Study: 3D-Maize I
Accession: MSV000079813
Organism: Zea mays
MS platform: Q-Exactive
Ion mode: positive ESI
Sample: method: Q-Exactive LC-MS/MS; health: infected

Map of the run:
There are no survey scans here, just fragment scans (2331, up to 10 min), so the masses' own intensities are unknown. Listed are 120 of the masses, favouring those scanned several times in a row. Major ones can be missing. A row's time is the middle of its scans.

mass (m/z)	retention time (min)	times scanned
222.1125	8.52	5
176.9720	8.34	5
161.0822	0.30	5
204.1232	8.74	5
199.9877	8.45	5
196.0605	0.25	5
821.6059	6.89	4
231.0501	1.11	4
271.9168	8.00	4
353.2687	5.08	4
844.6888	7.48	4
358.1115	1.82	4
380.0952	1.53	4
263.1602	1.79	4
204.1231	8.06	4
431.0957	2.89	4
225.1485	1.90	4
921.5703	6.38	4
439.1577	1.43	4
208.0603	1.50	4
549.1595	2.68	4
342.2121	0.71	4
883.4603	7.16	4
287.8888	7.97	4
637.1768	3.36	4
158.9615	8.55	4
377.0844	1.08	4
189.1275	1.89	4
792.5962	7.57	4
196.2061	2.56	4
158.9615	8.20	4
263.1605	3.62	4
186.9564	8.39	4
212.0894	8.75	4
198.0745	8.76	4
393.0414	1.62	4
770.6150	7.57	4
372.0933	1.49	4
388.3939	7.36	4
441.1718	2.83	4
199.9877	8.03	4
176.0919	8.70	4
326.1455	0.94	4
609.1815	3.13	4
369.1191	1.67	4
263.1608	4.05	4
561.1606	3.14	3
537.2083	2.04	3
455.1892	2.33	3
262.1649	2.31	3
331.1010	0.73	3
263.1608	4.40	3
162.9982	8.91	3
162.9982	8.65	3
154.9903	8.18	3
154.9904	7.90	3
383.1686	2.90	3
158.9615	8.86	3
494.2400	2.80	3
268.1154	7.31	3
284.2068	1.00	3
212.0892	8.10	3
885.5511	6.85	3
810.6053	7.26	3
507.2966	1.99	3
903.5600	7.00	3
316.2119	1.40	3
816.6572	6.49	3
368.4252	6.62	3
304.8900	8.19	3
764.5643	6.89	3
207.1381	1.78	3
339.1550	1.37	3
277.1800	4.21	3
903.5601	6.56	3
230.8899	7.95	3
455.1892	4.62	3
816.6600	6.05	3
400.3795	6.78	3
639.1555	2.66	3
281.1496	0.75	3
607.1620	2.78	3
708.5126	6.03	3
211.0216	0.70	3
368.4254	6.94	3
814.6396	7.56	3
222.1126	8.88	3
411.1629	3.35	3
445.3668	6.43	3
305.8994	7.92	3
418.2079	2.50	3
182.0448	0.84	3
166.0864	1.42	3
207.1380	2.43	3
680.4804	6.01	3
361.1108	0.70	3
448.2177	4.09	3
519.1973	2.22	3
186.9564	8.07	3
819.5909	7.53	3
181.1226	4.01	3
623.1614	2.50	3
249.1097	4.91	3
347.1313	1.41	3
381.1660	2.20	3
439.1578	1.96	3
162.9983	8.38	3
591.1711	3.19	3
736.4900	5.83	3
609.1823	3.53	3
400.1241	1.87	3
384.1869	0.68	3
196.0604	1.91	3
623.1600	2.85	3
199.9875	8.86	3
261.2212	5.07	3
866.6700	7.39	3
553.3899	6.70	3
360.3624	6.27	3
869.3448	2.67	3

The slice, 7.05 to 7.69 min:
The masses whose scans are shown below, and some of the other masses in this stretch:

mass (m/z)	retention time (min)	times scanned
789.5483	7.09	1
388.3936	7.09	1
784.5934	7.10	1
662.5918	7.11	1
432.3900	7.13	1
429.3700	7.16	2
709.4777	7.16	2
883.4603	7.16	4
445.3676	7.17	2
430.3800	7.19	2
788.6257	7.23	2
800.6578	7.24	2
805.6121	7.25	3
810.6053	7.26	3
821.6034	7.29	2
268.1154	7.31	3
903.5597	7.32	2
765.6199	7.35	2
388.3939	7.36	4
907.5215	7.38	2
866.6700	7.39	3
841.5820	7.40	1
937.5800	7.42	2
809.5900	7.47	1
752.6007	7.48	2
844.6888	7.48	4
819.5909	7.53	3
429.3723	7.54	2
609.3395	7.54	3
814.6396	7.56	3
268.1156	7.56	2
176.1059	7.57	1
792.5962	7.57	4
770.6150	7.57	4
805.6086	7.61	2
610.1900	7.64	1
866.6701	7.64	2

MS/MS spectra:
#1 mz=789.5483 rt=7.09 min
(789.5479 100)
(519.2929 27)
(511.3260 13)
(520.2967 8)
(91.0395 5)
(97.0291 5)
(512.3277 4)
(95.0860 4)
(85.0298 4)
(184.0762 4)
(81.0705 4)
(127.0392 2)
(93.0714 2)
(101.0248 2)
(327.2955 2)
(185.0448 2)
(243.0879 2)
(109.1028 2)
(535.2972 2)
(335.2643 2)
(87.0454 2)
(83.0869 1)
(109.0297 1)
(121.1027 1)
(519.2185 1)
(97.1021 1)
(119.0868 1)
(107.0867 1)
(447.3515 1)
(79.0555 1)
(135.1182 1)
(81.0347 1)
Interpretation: Low-mass fragments fit 97.0291 C5H5O2+, 95.0860 C7H11+, 91.0395 C3H7O3+, 81.0705 C6H9+. No confident formula. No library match.

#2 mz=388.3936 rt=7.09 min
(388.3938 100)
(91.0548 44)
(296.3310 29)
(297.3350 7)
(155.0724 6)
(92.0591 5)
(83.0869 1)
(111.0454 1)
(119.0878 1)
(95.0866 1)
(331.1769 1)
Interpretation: Candidate ion formulas, none certain: C27H50N+ 0.76. Under C27H50N+: assigned product ions: 296.3310 C20H42N+, 91.0548 C7H7+. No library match.

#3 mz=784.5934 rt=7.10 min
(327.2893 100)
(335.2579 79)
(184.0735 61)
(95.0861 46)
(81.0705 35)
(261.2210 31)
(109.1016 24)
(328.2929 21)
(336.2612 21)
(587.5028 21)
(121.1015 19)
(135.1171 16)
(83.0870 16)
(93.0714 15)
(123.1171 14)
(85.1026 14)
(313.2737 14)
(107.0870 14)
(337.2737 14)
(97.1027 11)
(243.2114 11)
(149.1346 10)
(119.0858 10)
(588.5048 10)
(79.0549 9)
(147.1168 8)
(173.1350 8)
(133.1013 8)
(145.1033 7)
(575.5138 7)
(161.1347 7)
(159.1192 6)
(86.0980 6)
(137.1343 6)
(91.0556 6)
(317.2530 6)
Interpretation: Lipid: MGDG 17:0_18:3 (C44H78O10, [M+NH4]+).
Fragment ions: m/z 79.0549 C6H7+ | m/z 81.0705 C6H9+ | m/z 95.0861 C7H11+ | m/z 109.1016 C8H13+ | m/z 119.0858 C9H11+ | m/z 121.1015 C9H13+ | m/z 123.1171 C9H15+ | m/z 133.1013 C10H13+ | m/z 135.1171 C10H15+ | m/z 147.1168 C11H15+ | m/z 243.2114 C18H27+ | m/z 261.2210 C18H29O+ | m/z 313.2737 C19H37O3+ | m/z 327.2893 C20H39O3+ | m/z 335.2579 C21H35O3+ | m/z 337.2737 C21H37O3+ | m/z 587.5028 C38H67O4+ (loss of C6H15NO6)

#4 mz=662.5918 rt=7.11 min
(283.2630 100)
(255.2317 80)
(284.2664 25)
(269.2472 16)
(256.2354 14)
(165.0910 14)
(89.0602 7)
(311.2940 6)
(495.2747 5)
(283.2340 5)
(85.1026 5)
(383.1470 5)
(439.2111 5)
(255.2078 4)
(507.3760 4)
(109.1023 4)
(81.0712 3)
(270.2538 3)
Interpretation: Candidate ion formulas, none certain: C38H80NO7+ 0.59. Under C38H80NO7+: assigned ions: 311.2940 C20H39O2+, 283.2630 C18H35O2+, 269.2472 C17H33O2+, 255.2317 C16H31O2+, 165.0910 C10H13O2+. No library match.

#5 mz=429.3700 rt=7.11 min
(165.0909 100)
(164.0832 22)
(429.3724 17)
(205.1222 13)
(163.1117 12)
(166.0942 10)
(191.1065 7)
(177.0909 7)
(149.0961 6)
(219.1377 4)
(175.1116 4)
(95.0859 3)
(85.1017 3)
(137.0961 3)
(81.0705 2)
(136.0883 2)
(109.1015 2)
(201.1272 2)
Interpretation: C29H49O2+; most likely C29H48O2 as [M+H]+. No structure assigned.
Fragment ions: m/z 149.0961 C10H13O+ | m/z 163.1117 C11H15O+ | m/z 164.0832 C10H12O2+• | m/z 165.0909 C10H13O2+ | m/z 177.0909 C11H13O2+ | m/z 191.1065 C12H15O2+ | m/z 205.1222 C13H17O2+ | m/z 429.3724 C29H49O2+ precursor

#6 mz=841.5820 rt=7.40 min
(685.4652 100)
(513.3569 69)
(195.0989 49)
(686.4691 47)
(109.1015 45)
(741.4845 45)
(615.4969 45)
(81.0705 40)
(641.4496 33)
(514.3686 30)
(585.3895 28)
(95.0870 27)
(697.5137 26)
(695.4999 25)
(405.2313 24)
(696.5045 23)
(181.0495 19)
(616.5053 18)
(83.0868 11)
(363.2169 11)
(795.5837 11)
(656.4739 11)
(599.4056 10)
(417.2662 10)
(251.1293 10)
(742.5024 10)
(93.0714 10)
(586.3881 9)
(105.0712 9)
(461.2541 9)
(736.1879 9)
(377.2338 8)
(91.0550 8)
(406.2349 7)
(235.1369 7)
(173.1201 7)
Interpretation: Low-mass fragments fit 109.1015 C8H13+, 91.0550 C7H7+, 81.0705 C6H9+. No confident formula. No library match.

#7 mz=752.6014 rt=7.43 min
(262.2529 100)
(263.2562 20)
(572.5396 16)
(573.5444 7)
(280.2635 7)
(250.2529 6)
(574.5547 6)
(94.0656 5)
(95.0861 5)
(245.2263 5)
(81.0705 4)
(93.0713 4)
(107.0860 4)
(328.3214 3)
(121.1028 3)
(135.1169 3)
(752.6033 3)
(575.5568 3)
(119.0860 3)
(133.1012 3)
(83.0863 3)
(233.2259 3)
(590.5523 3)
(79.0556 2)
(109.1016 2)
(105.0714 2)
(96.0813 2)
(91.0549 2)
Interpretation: A weak lead: HexCer 38:3;O2, C44H81NO8, [M+H]+.
Fragment ions: m/z 94.0656 C6H8N+ | m/z 95.0861 C7H11+ | m/z 245.2263 C18H29+ | m/z 250.2529 C17H32N+ | m/z 262.2529 C18H32N+ | m/z 280.2635 C18H34NO+ | m/z 572.5396 C38H70NO2+ (loss of C6H12O6) | m/z 574.5547 C38H72NO2+ (loss of C6H10O6) | m/z 752.6033 C44H82NO8+ precursor

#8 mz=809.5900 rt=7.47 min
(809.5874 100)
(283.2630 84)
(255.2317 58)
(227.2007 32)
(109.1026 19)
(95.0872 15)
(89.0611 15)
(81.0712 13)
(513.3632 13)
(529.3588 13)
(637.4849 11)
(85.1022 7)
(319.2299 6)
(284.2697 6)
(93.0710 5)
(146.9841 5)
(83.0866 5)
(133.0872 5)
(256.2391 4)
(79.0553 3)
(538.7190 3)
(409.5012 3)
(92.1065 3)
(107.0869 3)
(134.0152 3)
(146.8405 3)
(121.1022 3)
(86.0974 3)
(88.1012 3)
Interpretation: Low-mass fragments fit 85.1022 C6H13+, 83.0866 C6H11+. No confident formula. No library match.

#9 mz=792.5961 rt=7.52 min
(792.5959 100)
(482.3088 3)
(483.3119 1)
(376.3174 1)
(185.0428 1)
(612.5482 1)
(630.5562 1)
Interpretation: C44H83NNaO9+; most likely C44H83NO9 as [M+Na]+. No structure assigned. Class: Sphingolipids.
Fragment ions: m/z 185.0428 C6H10NaO5+ | m/z 376.3174 C22H43NNaO2+ | m/z 482.3088 C24H45NNaO7+ | m/z 792.5959 C44H83NNaO9+ precursor

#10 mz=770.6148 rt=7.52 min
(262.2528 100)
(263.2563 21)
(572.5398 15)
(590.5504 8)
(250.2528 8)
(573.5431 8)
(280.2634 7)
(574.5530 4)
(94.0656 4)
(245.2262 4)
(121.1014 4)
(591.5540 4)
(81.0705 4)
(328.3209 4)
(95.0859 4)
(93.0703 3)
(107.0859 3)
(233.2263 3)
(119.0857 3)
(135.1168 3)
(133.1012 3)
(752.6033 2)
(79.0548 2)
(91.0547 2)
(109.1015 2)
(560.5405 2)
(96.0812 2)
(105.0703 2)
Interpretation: Appears at about the same time as scan 9, and the two masses fit one molecule, C44H83NO9, as [M+Na]+ there and [M+H]+ here. [M+H]+ of HexCer 38:2;O3, C44H83NO9.
Fragment ions: m/z 94.0656 C6H8N+ | m/z 250.2528 C17H32N+ | m/z 262.2528 C18H32N+ | m/z 280.2634 C18H34NO+ | m/z 572.5398 C38H70NO2+ (loss of C6H14O7) | m/z 590.5504 C38H72NO3+ (loss of C6H12O6)

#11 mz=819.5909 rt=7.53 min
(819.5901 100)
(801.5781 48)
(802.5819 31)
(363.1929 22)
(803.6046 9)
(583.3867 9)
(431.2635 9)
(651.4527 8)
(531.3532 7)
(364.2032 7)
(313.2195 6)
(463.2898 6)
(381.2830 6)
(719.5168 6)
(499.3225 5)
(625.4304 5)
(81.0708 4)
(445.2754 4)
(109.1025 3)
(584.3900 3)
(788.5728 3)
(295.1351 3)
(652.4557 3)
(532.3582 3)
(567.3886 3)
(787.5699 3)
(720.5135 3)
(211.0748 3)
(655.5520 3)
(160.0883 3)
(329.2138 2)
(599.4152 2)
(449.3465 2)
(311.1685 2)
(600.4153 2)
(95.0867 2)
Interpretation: Tentative composition C53H80NaO5+.

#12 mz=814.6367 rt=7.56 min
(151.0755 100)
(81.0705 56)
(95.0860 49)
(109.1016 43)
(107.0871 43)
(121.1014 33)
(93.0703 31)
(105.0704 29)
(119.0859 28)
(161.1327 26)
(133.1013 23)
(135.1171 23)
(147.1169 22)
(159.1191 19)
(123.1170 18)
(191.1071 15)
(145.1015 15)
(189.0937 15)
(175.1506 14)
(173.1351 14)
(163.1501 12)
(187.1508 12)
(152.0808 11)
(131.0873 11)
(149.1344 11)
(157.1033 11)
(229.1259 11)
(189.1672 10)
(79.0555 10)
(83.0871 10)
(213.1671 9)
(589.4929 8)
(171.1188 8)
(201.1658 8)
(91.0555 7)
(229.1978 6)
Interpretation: Low-mass fragments fit 161.1327 C12H17+, 147.1169 C11H15+, 145.1015 C11H13+, 135.1171 C10H15+, 133.1013 C10H13+, 123.1170 C9H15+, 121.1014 C9H13+, 119.0859 C9H11+, 109.1016 C8H13+, 105.0704 C8H9+, 95.0860 C7H11+, 93.0703 C7H9+, 81.0705 C6H9+. No confident formula. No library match.

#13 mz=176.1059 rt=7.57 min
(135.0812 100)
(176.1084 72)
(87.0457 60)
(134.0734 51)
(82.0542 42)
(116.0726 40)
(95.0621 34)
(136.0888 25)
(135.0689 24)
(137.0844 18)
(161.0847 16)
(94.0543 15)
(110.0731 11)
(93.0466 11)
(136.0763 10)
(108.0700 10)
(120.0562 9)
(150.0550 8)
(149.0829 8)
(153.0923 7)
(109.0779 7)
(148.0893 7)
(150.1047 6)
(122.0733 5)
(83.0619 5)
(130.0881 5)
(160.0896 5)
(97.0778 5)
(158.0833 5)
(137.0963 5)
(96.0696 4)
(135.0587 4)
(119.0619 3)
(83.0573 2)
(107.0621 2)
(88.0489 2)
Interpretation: Tentative composition C11H14NO+.
Fragment ions: m/z 134.0734 C9H10O+• | m/z 135.0689 C8H9NO+• | m/z 135.0812 C9H11O+ (loss of C2H3N) | m/z 136.0763 C8H10NO+ (loss of C3H4) | m/z 136.0888 C9H12O+• | m/z 137.0963 C9H13O+ (loss of C2HN) | m/z 161.0847 C10H11NO+• | m/z 176.1084 C11H14NO+ precursor

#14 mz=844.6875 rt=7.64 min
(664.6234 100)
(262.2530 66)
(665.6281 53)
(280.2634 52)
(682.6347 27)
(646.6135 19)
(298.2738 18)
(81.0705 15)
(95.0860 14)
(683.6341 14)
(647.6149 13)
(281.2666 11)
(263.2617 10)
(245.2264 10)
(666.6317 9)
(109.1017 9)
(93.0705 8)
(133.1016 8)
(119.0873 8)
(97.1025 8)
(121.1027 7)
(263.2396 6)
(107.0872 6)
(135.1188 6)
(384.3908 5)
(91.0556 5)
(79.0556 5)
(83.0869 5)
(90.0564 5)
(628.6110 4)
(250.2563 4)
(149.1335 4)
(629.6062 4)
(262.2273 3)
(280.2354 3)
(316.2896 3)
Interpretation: A weak lead: HexCer 42:1;O4, C48H93NO10, [M+H]+.
Fragment ions: m/z 81.0705 C6H9+ | m/z 93.0705 C7H9+ | m/z 95.0860 C7H11+ | m/z 109.1017 C8H13+ | m/z 133.1016 C10H13+ | m/z 245.2264 C18H29+ | m/z 262.2530 C18H32N+ | m/z 280.2634 C18H34NO+ | m/z 298.2738 C18H36NO2+ | m/z 646.6135 C42H80NO3+ (loss of C6H14O7) | m/z 647.6149 C46H79O+ | m/z 664.6234 C42H82NO4+ (loss of C6H12O6) | m/z 665.6281 C46H81O2+ | m/z 682.6347 C42H84NO5+ (loss of C6H10O5) | m/z 683.6341 C46H83O3+

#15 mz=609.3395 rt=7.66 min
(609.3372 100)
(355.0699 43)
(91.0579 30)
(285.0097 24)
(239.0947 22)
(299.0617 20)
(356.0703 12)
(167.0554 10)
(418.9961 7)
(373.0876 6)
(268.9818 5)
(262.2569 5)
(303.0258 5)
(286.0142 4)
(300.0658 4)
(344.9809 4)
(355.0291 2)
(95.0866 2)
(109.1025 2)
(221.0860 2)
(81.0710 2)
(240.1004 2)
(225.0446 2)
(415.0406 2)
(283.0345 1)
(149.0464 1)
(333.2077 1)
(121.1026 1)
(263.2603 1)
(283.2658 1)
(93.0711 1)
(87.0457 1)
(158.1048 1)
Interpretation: Reads as siloxane background ion.

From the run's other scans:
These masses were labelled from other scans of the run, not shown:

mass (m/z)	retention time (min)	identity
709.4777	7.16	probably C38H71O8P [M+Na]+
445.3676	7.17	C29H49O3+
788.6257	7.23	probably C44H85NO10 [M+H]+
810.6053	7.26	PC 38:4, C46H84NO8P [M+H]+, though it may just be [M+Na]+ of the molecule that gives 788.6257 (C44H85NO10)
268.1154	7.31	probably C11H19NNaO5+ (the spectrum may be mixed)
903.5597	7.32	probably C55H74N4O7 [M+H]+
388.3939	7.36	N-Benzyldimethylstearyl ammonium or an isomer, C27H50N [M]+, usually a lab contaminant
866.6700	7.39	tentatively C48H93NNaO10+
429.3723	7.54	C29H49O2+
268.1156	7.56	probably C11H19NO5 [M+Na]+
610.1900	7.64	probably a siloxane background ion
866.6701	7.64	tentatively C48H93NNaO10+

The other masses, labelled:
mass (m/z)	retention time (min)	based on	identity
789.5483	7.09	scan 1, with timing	probably [M+Na]+ of the molecule that gives 784.5934 (MGDG 17:0_18:3)
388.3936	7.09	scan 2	unknown
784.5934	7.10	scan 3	MGDG 17:0_18:3, C44H78O10 [M+NH4]+
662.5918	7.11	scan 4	unknown
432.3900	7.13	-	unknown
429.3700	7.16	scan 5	probably C29H48O2 [M+H]+
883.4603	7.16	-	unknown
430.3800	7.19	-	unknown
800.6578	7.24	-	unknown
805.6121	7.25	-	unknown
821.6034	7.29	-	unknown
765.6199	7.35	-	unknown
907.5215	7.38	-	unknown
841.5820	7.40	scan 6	unknown
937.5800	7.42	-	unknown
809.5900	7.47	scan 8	unknown
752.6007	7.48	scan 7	tentatively HexCer 38:3;O2, C44H81NO8 [M+H]+
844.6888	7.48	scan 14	tentatively HexCer 42:1;O4, C48H93NO10 [M+H]+
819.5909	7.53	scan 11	tentatively C53H80NaO5+
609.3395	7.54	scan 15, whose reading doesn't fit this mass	unknown
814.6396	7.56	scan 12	unknown
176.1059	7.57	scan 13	tentatively C11H14NO+
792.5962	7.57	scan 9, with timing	probably [M+Na]+ of the molecule that gives 770.6150 (HexCer 38:2;O3)
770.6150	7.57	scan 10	HexCer 38:2;O3, C44H83NO9 [M+H]+
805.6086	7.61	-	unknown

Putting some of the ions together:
- At 7.10 min, 2 masses probably come from one molecule, MGDG 17:0_18:3 (C44H78O10): 784.5934 [M+NH4]+ and 789.5483 [M+Na]+.
- At 7.57 min, 2 masses probably come from one molecule, HexCer 38:2;O3 (C44H83NO9): 770.6150 [M+H]+ and 792.5962 [M+Na]+.